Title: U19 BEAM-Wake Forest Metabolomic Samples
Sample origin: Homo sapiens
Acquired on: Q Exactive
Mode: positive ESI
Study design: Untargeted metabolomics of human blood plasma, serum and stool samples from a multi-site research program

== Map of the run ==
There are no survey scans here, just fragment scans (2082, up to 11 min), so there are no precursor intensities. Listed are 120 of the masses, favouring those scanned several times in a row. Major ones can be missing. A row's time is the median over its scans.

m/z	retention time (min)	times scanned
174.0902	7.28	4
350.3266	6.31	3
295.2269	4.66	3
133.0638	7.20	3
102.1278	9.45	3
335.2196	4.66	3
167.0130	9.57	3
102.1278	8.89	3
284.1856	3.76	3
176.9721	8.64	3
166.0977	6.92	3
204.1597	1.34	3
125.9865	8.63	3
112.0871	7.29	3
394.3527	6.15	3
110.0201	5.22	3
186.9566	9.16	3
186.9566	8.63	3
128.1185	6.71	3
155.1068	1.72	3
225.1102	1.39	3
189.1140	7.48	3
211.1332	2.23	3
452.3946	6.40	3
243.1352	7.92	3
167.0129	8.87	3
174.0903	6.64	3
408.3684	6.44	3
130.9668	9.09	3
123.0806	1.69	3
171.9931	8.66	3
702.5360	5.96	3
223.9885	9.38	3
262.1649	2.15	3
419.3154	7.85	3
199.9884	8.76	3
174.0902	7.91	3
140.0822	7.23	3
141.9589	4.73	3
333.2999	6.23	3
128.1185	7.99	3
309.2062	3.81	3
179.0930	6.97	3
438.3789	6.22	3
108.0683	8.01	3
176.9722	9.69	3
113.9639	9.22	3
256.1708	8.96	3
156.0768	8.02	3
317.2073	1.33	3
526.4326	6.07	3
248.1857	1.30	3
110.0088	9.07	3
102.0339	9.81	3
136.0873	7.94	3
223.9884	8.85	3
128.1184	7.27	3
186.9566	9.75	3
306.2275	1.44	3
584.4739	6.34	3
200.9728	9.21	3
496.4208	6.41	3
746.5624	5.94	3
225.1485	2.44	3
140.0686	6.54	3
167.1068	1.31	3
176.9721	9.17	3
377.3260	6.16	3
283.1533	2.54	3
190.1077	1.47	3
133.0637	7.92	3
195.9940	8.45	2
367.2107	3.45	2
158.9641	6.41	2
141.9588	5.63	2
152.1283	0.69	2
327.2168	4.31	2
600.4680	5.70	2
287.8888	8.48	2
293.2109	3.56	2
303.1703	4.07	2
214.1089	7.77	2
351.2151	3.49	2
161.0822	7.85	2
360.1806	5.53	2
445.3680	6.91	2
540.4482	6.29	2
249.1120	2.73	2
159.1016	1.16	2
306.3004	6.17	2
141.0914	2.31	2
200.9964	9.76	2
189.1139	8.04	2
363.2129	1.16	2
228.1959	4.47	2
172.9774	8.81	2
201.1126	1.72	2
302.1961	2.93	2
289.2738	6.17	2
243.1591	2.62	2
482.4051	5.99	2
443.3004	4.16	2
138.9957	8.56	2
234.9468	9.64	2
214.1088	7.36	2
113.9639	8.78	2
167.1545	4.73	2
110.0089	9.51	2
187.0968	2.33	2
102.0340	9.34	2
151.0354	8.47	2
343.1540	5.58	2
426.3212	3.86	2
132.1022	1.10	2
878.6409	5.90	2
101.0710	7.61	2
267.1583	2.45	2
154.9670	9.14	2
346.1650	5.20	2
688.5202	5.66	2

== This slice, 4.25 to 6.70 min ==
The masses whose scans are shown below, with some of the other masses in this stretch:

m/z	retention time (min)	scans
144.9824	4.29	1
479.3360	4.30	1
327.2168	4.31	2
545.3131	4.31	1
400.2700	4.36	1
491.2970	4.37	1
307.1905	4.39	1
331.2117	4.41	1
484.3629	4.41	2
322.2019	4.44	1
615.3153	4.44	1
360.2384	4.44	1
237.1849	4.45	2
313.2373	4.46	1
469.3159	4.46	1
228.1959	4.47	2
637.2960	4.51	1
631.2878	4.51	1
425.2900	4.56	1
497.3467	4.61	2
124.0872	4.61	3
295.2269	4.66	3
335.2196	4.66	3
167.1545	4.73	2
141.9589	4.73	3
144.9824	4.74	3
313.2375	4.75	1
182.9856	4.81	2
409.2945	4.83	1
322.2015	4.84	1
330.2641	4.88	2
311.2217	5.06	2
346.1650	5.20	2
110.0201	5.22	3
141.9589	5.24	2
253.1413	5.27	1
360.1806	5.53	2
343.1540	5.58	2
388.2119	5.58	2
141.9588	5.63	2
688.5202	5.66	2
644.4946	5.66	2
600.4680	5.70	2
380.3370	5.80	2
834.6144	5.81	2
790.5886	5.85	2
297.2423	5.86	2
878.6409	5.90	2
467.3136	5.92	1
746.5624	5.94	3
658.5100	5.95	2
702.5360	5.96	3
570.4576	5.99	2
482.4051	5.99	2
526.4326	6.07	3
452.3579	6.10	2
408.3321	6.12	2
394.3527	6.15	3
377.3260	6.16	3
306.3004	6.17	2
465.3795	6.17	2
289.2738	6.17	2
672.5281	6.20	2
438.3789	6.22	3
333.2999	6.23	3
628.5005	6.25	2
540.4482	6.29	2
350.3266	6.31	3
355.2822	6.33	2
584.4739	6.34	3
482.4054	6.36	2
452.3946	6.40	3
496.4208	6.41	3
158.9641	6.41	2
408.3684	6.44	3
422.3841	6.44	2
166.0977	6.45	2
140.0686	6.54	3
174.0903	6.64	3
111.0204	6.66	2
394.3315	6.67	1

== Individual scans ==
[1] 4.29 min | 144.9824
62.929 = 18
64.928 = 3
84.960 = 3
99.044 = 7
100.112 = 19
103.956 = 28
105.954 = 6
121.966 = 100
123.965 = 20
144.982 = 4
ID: Reads as inorganic or metal-containing ion. This scan alone may not settle the call. (p = 0.78)

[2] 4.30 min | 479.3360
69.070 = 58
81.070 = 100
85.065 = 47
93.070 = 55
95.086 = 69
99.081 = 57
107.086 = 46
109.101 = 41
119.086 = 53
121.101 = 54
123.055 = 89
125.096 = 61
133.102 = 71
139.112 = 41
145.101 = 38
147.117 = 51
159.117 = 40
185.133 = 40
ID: Fragments with one fitting formula: 159.117 C12H15+, 147.117 C11H15+, 145.101 C11H13+, 139.112 C9H15O+, 133.102 C10H13+, 125.096 C8H13O+, 123.055 C6H7N2O+, 121.101 C9H13+, 119.086 C9H11+, 109.101 C8H13+, 107.086 C8H11+, 99.081 C6H11O+, 95.086 C7H11+, 93.070 C7H9+, 85.065 C5H9O+, 81.070 C6H9+, 69.070 C5H9+.

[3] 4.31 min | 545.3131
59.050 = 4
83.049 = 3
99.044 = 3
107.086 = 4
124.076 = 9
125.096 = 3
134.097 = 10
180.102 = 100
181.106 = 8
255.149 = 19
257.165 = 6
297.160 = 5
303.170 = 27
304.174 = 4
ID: Best ion formula, uncertain: C32H41N4O4+. (p = 0.72).
Fragment ions: 59.050 = C3H7O+; 124.076 = C7H10NO+; 134.097 = C9H12N+; 180.102 = C10H14NO2+; 255.149 = C16H19N2O+; 257.165 = C16H21N2O+; 297.160 = C18H21N2O2+; 303.170 = C17H23N2O3+

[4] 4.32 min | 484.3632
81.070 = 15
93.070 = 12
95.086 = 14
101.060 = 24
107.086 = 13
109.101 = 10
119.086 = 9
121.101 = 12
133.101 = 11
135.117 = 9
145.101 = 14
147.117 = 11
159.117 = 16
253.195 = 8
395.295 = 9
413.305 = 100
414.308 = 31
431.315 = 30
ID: Likely formula C27H46O6 ([M+NH4]+, ion C27H50NO6+). (p = 0.96). Likely class: Steroids and steroid derivatives.
Fragment ions: 81.070 = C6H9+; 93.070 = C7H9+; 95.086 = C7H11+; 101.060 = C5H9O2+; 107.086 = C8H11+; 109.101 = C8H13+; 119.086 = C9H11+; 121.101 = C9H13+; 133.101 = C10H13+; 135.117 = C10H15+; 145.101 = C11H13+; 147.117 = C11H15+; 159.117 = C12H15+; 253.195 = C19H25+; 395.295 = C27H39O2+; 413.305 = C27H41O3+; 431.315 = C27H43O4+ (2 H2O + NH3 lost)
Ranked candidates for C27H46O6 [M+NH4]+: CC(CCC(=O)OCCCO)C1CCC2C3C(O)CC4CC(O)CCC4(C)C3CC(O)C12C (0.11); CC(CCCC(CO)C(=O)O)C1CCC2C3C(O)CC4CC(O)CCC4(C)C3CC(O)C12C (0.03); CC(CCC(O)C(C)C(=O)O)C1CCC2C3C(O)CC4CC(O)CCC4(C)C3CC(O)C12C (0.03); not listed (0.83)

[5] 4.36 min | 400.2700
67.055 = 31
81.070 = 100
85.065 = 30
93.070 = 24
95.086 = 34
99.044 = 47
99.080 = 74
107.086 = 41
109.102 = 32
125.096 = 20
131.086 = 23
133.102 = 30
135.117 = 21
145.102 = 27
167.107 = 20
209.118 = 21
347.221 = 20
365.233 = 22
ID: Likely formula C21H34O6 ([M+NH4]+, ion C21H38NO6+). (p = 0.80).
Fragment ions: 67.055 = C5H7+; 81.070 = C6H9+; 85.065 = C5H9O+; 93.070 = C7H9+; 95.086 = C7H11+; 99.044 = C5H7O2+; 99.080 = C6H11O+; 107.086 = C8H11+; 109.102 = C8H13+; 125.096 = C8H13O+; 131.086 = C10H11+; 133.102 = C10H13+; 135.117 = C10H15+; 145.102 = C11H13+; 167.107 = C10H15O2+; 209.118 = C12H17O3+; 347.221 = C21H31O4+ (2 H2O + NH3 lost); 365.233 = C21H33O5+ (H2O + NH3 lost)

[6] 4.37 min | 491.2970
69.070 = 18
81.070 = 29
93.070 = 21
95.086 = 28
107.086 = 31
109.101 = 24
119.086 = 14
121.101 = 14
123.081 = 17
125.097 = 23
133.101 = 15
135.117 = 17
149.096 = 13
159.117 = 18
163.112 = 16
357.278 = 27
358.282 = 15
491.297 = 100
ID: Best ion formula, uncertain: C23H43N2O9+. Another ion of the same compound would help confirm this. (p = 0.53).
Fragment ions: 69.070 = C5H9+; 81.070 = C6H9+; 93.070 = C7H9+; 95.086 = C7H11+; 107.086 = C8H11+; 109.101 = C8H13+; 119.086 = C9H11+; 121.101 = C9H13+; 123.081 = C8H11O+; 125.097 = C8H13O+; 133.101 = C10H13+; 135.117 = C10H15+; 149.096 = C10H13O+; 159.117 = C12H15+; 163.112 = C11H15O+; 491.297 = C23H43N2O9+ precursor

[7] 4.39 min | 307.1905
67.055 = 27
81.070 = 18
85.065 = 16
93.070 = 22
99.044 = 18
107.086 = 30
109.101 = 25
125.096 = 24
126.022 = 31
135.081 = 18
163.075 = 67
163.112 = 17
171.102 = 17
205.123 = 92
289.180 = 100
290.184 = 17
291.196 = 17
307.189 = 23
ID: Ion formula C18H27O4+; adduct and structure open. May be an in-source fragment. (p = 1.00).
Fragment ions: 67.055 = C5H7+; 81.070 = C6H9+; 85.065 = C5H9O+; 93.070 = C7H9+; 99.044 = C5H7O2+; 107.086 = C8H11+; 109.101 = C8H13+; 125.096 = C8H13O+; 135.081 = C9H11O+; 163.075 = C10H11O2+; 163.112 = C11H15O+; 171.102 = C9H15O3+; 205.123 = C13H17O2+; 289.180 = C18H25O3+ (H2O lost); 307.189 = C18H27O4+ precursor

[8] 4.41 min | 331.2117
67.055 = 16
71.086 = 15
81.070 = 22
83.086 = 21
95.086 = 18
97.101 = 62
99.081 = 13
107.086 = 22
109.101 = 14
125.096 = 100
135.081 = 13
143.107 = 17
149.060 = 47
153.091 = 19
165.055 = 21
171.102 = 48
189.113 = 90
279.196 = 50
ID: Likely formula C17H30O6 ([M+H]+, ion C17H31O6+). (p = 0.93).
Fragment ions: 67.055 = C5H7+; 71.086 = C5H11+; 81.070 = C6H9+; 83.086 = C6H11+; 95.086 = C7H11+; 97.101 = C7H13+; 99.081 = C6H11O+; 107.086 = C8H11+; 109.101 = C8H13+; 125.096 = C8H13O+; 135.081 = C9H11O+; 143.107 = C8H15O2+; 149.060 = C9H9O2+; 153.091 = C9H13O2+; 165.055 = C9H9O3+; 171.102 = C9H15O3+; 189.113 = C9H17O4+
Ranked candidates for C17H30O6 [M+H]+: O=C(O)CCCCCCCOC(=O)CCCCCCCC(=O)O (in silico) (0.10); not listed (0.90)

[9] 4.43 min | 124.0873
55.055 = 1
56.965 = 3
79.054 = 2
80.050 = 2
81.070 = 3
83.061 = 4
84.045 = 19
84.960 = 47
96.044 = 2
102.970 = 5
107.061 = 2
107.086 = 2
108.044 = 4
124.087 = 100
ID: Best ion formula, uncertain: C6H10N3+. This spectrum alone may not be enough to confirm it.

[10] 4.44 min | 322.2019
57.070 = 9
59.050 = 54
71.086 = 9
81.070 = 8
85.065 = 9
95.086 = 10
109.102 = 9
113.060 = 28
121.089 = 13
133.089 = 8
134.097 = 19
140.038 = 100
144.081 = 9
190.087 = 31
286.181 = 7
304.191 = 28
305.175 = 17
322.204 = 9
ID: Best ion formula, uncertain: C18H28NO4+. This scan alone may not settle the call. (p = 0.67).
Fragment ions: 57.070 = C4H9+; 59.050 = C3H7O+; 71.086 = C5H11+; 81.070 = C6H9+; 85.065 = C5H9O+; 95.086 = C7H11+; 109.102 = C8H13+; 113.060 = C6H9O2+; 190.087 = C11H12NO2+; 286.181 = C18H24NO2+ (2 H2O lost); 304.191 = C18H26NO3+ (H2O lost); 305.175 = C18H25O4+ (NH3 lost); 322.204 = C18H28NO4+ precursor

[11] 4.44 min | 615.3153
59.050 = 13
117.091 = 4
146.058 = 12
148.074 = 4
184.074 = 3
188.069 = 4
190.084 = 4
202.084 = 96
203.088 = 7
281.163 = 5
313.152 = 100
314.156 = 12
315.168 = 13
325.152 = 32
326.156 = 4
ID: Tentatively Urobilinogen, CCC1=C(C)C(Cc2[nH]c(Cc3[nH]c(CC4NC(=O)C(C)=C4CC)c(C)c3CCC(=O)O)c(CCC(=O)O)c2C)NC1=O (C33H44N4O6, [M+Na]+). (p = 0.56). Likely class: Tetrapyrroles and derivatives.
Fragment ions: 59.050 = C3H7O+; 146.058 = C7H9NNaO+; 148.074 = C7H11NNaO+; 188.069 = C9H11NNaO2+; 190.084 = C9H13NNaO2+; 202.084 = C10H13NNaO2+; 281.163 = C16H22N2NaO+; 313.152 = C16H22N2NaO3+; 315.168 = C16H24N2NaO3+; 325.152 = C17H22N2NaO3+
Ranked candidates for C33H44N4O6 [M+Na]+: Urobilinogen, CCC1=C(C)C(Cc2[nH]c(Cc3[nH]c(CC4NC(=O)C(C)=C4CC)c(C)c3CCC(=O)O)c(CCC(=O)O)c2C)NC1=O (0.56); CCC1=C(C)C(Cc2[nH]c(Cc3[nH]c(CC4NC(=O)C(CC)=C4C)c(C)c3CCC(=O)O)c(CCC(=O)O)c2C)NC1=O (0.16); not listed (0.28)

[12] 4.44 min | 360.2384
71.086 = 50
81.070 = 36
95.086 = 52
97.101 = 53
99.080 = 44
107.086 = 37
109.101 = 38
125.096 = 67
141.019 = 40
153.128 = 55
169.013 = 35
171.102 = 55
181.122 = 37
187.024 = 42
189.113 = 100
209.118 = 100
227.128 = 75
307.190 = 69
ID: Likely formula C18H30O6 ([M+NH4]+, ion C18H34NO6+). (p = 0.95).
Fragment ions: 71.086 = C5H11+; 81.070 = C6H9+; 95.086 = C7H11+; 97.101 = C7H13+; 99.080 = C6H11O+; 107.086 = C8H11+; 109.101 = C8H13+; 125.096 = C8H13O+; 141.019 = C6H5O4+; 153.128 = C10H17O+; 169.013 = C7H5O5+; 171.102 = C9H15O3+; 181.122 = C11H17O2+; 187.024 = C7H7O6+; 189.113 = C9H17O4+; 227.128 = C12H19O4+; 307.190 = C18H27O4+ (2 H2O + NH3 lost)

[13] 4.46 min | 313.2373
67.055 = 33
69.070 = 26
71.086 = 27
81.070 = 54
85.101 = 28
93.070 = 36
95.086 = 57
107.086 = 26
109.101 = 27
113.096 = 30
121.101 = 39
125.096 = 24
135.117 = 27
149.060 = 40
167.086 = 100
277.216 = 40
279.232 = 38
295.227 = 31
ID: Level 3: related to FA 18:3;O, with +H2O (+18.0106 Da). That gives C18H33O4+. Treat the relationship as a lead only.
Fragment ions: 67.055 = C5H7+; 69.070 = C5H9+; 71.086 = C5H11+; 81.070 = C6H9+; 85.101 = C6H13+; 93.070 = C7H9+; 95.086 = C7H11+; 107.086 = C8H11+; 109.101 = C8H13+; 113.096 = C7H13O+; 121.101 = C9H13+; 125.096 = C8H13O+; 135.117 = C10H15+; 277.216 = C18H29O2+ (2 H2O lost); 295.227 = C18H31O3+ (H2O lost)

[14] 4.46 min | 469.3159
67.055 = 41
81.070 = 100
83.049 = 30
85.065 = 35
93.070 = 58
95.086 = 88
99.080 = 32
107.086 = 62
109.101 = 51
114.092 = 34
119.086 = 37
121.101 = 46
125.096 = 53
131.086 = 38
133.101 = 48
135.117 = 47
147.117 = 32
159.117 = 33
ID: Fragments with one fitting formula: 159.117 C12H15+, 147.117 C11H15+, 135.117 C10H15+, 133.101 C10H13+, 131.086 C10H11+, 125.096 C8H13O+, 121.101 C9H13+, 119.086 C9H11+, 114.092 C6H12NO+, 109.101 C8H13+, 107.086 C8H11+, 99.080 C6H11O+, 95.086 C7H11+, 93.070 C7H9+, 85.065 C5H9O+, 83.049 C5H7O+, 81.070 C6H9+, 67.055 C5H7+.

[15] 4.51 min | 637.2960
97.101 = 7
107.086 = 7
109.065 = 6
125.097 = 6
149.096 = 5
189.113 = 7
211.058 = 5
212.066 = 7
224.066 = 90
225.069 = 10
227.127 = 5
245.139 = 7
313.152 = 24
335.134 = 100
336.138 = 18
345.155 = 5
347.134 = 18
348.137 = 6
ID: Appears at about the same time as scan 11, and together they fit one molecule, C33H44N4O6, as [M+Na]+ there and [M+2Na-H]+ here. Without that clue: Fragments with one fitting formula: 149.096 C10H13O+, 125.097 C8H13O+, 109.065 C7H9O+, 107.086 C8H11+, 97.101 C7H13+.

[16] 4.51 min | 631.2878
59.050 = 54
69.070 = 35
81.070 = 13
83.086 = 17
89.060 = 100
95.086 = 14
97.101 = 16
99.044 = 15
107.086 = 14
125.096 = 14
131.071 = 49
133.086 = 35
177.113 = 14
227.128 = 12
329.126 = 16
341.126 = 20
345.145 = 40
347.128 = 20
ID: Comes out with scan 11, and the two masses fit one molecule, C33H44N4O6, as [M+Na]+ there and [M+K]+ here. From this scan alone: Fragments with one fitting formula: 133.086 C6H13O3+, 131.071 C6H11O3+, 125.096 C8H13O+, 107.086 C8H11+, 99.044 C5H7O2+, 97.101 C7H13+, 95.086 C7H11+, 89.060 C4H9O2+, 83.086 C6H11+, 81.070 C6H9+, 69.070 C5H9+, 59.050 C3H7O+. Often a marker: 133.086 (polyethylene glycol unit), 89.060 (polyethylene glycol unit); isomers are possible.

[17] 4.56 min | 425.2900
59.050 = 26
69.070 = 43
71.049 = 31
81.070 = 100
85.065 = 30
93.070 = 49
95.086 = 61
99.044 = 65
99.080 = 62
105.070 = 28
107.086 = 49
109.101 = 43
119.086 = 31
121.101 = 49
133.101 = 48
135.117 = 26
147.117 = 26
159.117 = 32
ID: Ion formula C24H41O6+; adduct and structure open. (p = 0.98).
Fragment ions: 59.050 = C3H7O+; 69.070 = C5H9+; 71.049 = C4H7O+; 81.070 = C6H9+; 85.065 = C5H9O+; 93.070 = C7H9+; 95.086 = C7H11+; 99.044 = C5H7O2+; 99.080 = C6H11O+; 105.070 = C8H9+; 107.086 = C8H11+; 109.101 = C8H13+; 119.086 = C9H11+; 121.101 = C9H13+; 133.101 = C10H13+; 135.117 = C10H15+; 147.117 = C11H15+; 159.117 = C12H15+

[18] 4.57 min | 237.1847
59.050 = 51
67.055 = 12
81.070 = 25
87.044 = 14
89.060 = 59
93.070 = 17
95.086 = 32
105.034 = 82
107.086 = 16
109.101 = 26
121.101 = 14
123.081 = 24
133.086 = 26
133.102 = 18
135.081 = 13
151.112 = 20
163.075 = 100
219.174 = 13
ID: Likely formula C15H24O2 ([M+H]+, ion C15H25O2+). (p = 0.90).
Fragment ions: 59.050 = C3H7O+; 67.055 = C5H7+; 81.070 = C6H9+; 87.044 = C4H7O2+; 93.070 = C7H9+; 95.086 = C7H11+; 105.034 = C7H5O+; 107.086 = C8H11+; 109.101 = C8H13+; 121.101 = C9H13+; 123.081 = C8H11O+; 133.102 = C10H13+; 135.081 = C9H11O+; 151.112 = C10H15O+ (C5H10O lost); 219.174 = C15H23O+ (H2O lost)

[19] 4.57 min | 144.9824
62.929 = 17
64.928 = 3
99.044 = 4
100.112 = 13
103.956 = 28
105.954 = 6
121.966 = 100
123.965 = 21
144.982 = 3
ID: Reads as inorganic or metal-containing ion. (p = 0.80)

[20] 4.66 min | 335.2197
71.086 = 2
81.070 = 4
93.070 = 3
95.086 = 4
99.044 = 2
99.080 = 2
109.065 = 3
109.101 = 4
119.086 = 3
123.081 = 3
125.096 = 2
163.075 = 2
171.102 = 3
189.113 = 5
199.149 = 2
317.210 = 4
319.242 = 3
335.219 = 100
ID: Best ion formula, uncertain: C18H32NaO4+. This scan alone may not settle the call. (p = 0.71).
Fragment ions: 71.086 = C5H11+; 81.070 = C6H9+; 93.070 = C7H9+; 95.086 = C7H11+; 99.044 = C5H7O2+; 99.080 = C6H11O+; 109.065 = C7H9O+; 109.101 = C8H13+; 119.086 = C9H11+; 123.081 = C8H11O+; 125.096 = C8H13O+; 163.075 = C10H11O2+; 171.102 = C9H15O3+; 189.113 = C9H17O4+; 199.149 = C15H19+; 317.210 = C18H30NaO3+ (H2O lost); 335.219 = C18H32NaO4+ precursor

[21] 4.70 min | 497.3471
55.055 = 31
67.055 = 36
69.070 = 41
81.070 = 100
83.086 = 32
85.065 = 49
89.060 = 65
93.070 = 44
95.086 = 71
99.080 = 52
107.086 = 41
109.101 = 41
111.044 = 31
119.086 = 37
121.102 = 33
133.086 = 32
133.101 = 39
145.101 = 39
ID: Best ion formula, uncertain: C28H49O7+. Another ion of the same compound would help confirm this. (p = 0.62).
Fragment ions: 55.055 = C4H7+; 67.055 = C5H7+; 69.070 = C5H9+; 81.070 = C6H9+; 83.086 = C6H11+; 85.065 = C5H9O+; 93.070 = C7H9+; 95.086 = C7H11+; 99.080 = C6H11O+; 107.086 = C8H11+; 109.101 = C8H13+; 111.044 = C6H7O2+; 119.086 = C9H11+; 121.102 = C9H13+; 133.101 = C10H13+; 145.101 = C11H13+

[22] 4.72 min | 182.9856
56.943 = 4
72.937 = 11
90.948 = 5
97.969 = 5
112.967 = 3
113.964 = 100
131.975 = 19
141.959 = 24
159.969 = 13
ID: Reads as inorganic or metal-containing ion. (p = 0.80)

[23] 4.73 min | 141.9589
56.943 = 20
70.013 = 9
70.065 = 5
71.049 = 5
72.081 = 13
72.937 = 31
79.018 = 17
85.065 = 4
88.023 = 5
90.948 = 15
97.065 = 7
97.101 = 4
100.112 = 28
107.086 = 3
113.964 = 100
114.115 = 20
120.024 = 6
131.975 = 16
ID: Reads as iron adduct ion (FeC3H4NO2+). (p = 0.97)

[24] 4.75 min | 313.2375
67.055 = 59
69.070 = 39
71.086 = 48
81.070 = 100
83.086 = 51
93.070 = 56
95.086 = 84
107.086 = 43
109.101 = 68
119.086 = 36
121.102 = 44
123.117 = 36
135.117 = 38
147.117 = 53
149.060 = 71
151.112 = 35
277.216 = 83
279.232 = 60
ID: Precursor loses 2 H2O to 277.216. Fragments with one fitting formula: 151.112 C10H15O+, 135.117 C10H15+, 123.117 C9H15+, 121.102 C9H13+, 109.101 C8H13+, 107.086 C8H11+, 95.086 C7H11+, 93.070 C7H9+, 83.086 C6H11+, 81.070 C6H9+, 71.086 C5H11+, 69.070 C5H9+, 67.055 C5H7+.

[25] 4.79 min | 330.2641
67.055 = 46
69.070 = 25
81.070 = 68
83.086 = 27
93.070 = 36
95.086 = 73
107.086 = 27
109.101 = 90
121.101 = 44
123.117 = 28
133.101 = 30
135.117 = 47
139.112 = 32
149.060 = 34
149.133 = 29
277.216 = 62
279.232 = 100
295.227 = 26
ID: Likely formula C18H32O4 ([M+NH4]+, ion C18H36NO4+). (p = 0.96).
Fragment ions: 67.055 = C5H7+; 69.070 = C5H9+; 81.070 = C6H9+; 83.086 = C6H11+; 93.070 = C7H9+; 95.086 = C7H11+; 107.086 = C8H11+; 109.101 = C8H13+; 121.101 = C9H13+; 123.117 = C9H15+; 133.101 = C10H13+; 135.117 = C10H15+; 139.112 = C9H15O+; 149.060 = C9H9O2+; 149.133 = C11H17+; 277.216 = C18H29O2+ (2 H2O + NH3 lost); 295.227 = C18H31O3+ (H2O + NH3 lost)

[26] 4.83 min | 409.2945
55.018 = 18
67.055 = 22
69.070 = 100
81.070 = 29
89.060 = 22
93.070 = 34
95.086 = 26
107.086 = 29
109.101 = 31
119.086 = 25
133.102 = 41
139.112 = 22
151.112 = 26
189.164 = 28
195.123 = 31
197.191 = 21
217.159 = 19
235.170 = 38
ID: Best ion formula, uncertain: C24H41O5+. (p = 0.59).
Fragment ions: 55.018 = C3H3O+; 67.055 = C5H7+; 69.070 = C5H9+; 81.070 = C6H9+; 93.070 = C7H9+; 95.086 = C7H11+; 107.086 = C8H11+; 109.101 = C8H13+; 119.086 = C9H11+; 133.102 = C10H13+; 139.112 = C9H15O+; 151.112 = C10H15O+; 189.164 = C14H21+; 195.123 = C8H19O5+; 197.191 = C13H25O+; 217.159 = C15H21O+; 235.170 = C15H23O2+

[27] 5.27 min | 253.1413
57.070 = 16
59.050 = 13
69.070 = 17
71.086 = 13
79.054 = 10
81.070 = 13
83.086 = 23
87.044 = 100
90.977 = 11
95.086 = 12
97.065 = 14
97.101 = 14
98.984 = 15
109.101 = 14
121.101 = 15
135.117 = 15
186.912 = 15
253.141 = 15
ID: Likely formula C12H22O4 ([M+Na]+, ion C12H22NaO4+). Another ion of the same compound would help confirm this. (p = 0.74).
Fragment ions: 57.070 = C4H9+; 59.050 = C3H7O+; 69.070 = C5H9+; 71.086 = C5H11+; 79.054 = C6H7+; 81.070 = C6H9+; 83.086 = C6H11+; 87.044 = C4H7O2+; 95.086 = C7H11+; 97.065 = C6H9O+; 97.101 = C7H13+; 109.101 = C8H13+; 121.101 = C9H13+; 135.117 = C10H15+; 253.141 = C12H22NaO4+ precursor

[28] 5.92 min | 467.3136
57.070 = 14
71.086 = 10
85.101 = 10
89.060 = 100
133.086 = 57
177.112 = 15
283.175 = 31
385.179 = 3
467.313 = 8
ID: Ranked ion formulas (unconfirmed): C23H48O7P+ 0.76. Top candidate: [M+H]+ of C23H47O7P. If C23H48O7P+: fragment formulas: 177.112 C8H17O4+, 133.086 C6H13O3+, 89.060 C4H9O2+, 85.101 C6H13+, 71.086 C5H11+, 57.070 C4H9+.

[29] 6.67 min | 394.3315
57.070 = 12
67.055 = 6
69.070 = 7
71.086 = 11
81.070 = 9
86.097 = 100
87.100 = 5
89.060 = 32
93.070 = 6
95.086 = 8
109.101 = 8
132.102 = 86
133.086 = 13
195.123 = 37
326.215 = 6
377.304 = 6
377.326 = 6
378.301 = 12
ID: Tentatively the lipid FA 18:2 amide of leucine (C24H43NO3, [M+H]+). (p = 0.64).
Fragment ions: 57.070 = C4H9+; 67.055 = C5H7+; 69.070 = C5H9+; 71.086 = C5H11+; 81.070 = C6H9+; 86.097 = C5H12N+; 93.070 = C7H9+; 95.086 = C7H11+; 109.101 = C8H13+; 132.102 = C6H14NO2+; 378.301 = C23H40NO3+ (CH4 lost)

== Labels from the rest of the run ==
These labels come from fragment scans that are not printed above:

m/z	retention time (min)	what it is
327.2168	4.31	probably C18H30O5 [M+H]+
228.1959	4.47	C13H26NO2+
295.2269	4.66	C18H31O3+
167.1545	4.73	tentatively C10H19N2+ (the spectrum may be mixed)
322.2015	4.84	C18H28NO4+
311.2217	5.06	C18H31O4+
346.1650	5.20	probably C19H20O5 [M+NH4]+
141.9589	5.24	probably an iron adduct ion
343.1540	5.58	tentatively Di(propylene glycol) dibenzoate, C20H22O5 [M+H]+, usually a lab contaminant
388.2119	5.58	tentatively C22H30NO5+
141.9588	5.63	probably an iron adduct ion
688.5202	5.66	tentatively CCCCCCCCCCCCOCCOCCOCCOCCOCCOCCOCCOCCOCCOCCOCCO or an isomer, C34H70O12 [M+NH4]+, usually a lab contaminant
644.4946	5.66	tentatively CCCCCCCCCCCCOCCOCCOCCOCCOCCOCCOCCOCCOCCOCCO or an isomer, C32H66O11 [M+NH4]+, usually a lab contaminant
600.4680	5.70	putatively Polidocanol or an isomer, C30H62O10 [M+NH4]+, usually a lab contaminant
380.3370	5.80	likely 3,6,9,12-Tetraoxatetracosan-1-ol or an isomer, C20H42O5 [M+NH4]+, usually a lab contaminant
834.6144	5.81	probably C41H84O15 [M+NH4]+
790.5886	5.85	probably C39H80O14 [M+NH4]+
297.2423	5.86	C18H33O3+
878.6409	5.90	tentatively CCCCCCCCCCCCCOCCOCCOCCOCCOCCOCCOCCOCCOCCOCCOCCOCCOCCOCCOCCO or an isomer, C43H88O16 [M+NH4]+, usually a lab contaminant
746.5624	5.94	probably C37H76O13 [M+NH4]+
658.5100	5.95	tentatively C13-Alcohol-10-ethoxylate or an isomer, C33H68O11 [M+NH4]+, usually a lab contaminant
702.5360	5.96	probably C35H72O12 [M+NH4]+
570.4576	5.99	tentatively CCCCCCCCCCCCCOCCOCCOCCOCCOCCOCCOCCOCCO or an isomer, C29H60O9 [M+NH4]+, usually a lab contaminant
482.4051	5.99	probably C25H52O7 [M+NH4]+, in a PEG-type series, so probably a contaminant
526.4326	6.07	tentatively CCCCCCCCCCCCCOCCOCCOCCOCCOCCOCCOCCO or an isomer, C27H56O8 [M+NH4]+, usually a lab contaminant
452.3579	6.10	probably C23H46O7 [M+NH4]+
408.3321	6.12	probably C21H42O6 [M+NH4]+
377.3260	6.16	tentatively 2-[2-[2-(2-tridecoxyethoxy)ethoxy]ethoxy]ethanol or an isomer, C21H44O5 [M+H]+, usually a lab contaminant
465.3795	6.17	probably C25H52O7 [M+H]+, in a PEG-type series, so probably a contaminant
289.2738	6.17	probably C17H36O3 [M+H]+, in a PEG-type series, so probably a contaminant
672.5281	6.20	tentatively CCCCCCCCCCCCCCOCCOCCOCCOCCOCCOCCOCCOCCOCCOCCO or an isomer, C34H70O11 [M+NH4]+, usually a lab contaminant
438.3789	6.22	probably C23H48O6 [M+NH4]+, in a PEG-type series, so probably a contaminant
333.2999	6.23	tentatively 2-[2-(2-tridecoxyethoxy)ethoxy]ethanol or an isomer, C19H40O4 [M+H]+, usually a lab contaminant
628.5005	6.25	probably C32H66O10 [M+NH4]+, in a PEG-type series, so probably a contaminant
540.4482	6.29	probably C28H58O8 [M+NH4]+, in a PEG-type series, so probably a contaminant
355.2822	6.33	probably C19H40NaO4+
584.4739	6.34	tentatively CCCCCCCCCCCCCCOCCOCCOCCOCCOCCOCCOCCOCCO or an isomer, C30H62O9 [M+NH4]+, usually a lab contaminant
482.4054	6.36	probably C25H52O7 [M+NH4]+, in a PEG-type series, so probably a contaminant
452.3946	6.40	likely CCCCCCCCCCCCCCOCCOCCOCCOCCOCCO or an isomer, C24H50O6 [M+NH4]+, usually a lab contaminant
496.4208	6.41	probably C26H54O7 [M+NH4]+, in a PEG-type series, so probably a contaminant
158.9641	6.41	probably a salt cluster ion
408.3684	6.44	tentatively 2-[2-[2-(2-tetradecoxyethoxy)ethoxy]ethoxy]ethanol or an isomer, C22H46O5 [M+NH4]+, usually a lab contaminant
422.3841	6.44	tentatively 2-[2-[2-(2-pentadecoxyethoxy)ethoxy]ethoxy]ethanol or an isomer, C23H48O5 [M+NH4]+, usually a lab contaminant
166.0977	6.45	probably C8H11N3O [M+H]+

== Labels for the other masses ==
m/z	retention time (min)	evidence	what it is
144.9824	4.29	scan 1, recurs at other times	probably an inorganic or metal-containing ion (perhaps background, or a peak's tail)
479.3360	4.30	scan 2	no label
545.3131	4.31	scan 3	tentatively C32H41N4O4+
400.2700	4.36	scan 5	probably C21H34O6 [M+NH4]+
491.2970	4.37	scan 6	tentatively C23H43N2O9+
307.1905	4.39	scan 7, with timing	probably [M+H-2H2O]+ of the molecule that gives 360.2384 (C18H30O6)
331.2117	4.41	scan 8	probably C17H30O6 [M+H]+
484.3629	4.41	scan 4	probably C27H46O6 [M+NH4]+
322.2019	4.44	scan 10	tentatively C18H28NO4+
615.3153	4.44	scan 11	tentatively Urobilinogen, C33H44N4O6 [M+Na]+
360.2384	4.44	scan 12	probably C18H30O6 [M+NH4]+
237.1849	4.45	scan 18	probably C15H24O2 [M+H]+
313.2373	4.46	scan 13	C18H33O4+
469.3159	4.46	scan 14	no label
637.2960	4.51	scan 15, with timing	probably [M+2Na-H]+ of the molecule that gives 615.3153 (tentatively Urobilinogen)
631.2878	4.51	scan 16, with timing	probably [M+K]+ of the molecule that gives 615.3153 (tentatively Urobilinogen)
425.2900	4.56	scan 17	C24H41O6+
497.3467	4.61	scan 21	tentatively C28H49O7+
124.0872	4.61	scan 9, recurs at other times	tentatively C6H10N3+ (perhaps background, or a peak's tail)
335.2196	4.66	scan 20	tentatively C18H32NaO4+
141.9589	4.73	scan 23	probably an iron adduct ion
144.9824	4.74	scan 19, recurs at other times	probably an inorganic or metal-containing ion (perhaps background, or a peak's tail)
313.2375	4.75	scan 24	no label
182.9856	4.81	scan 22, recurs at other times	probably an inorganic or metal-containing ion (perhaps background, or a peak's tail)
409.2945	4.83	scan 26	tentatively C24H41O5+
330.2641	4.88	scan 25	probably C18H32O4 [M+NH4]+
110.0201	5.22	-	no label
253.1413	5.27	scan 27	probably C12H22O4 [M+Na]+
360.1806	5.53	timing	probably [M+NH4]+ of the molecule that gives 343.1540 (tentatively Di(propylene glycol) dibenzoate), usually a lab contaminant
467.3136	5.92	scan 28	no label
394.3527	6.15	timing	probably [M+NH4]+ of the molecule that gives 377.3260 (C21H44O5), usually a lab contaminant
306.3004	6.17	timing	probably [M+NH4]+ of the molecule that gives 289.2738 (C17H36O3), in a PEG-type series, so probably a contaminant
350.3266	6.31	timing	probably [M+NH4]+ of the molecule that gives 333.2999 (tentatively 2-[2-(2-tridecoxyethoxy)ethoxy]ethanol or an isomer), usually a lab contaminant
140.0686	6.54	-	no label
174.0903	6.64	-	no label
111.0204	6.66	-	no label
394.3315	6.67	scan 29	tentatively FA 18:2 amide of leucine, C24H43NO3 [M+H]+

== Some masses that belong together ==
- At 4.44 min, 3 masses probably come from one molecule, tentatively Urobilinogen (C33H44N4O6): 615.3153 [M+Na]+, 631.2878 [M+K]+ and 637.2960 [M+2Na-H]+.
- At 4.44 min, 2 masses probably come from one molecule, C18H30O6: 360.2384 [M+NH4]+ and 307.1905 [M+H-2H2O]+.
- At 5.58 min, 2 masses probably come from one molecule, tentatively Di(propylene glycol) dibenzoate (C20H22O5), usually a lab contaminant: 343.1540 [M+H]+ and 360.1806 [M+NH4]+.
- At 6.16 min, 2 masses probably come from one molecule, tentatively 2-[2-[2-(2-tridecoxyethoxy)ethoxy]ethoxy]ethanol or an isomer (C21H44O5), usually a lab contaminant: 377.3260 [M+H]+ and 394.3527 [M+NH4]+.
- At 6.17 min, 2 masses probably come from one molecule, C17H36O3, in a PEG-type series, so probably a contaminant: 289.2738 [M+H]+ and 306.3004 [M+NH4]+.
- At 6.23 min, 2 masses probably come from one molecule, tentatively 2-[2-(2-tridecoxyethoxy)ethoxy]ethanol or an isomer (C19H40O4), usually a lab contaminant: 333.2999 [M+H]+ and 350.3266 [M+NH4]+.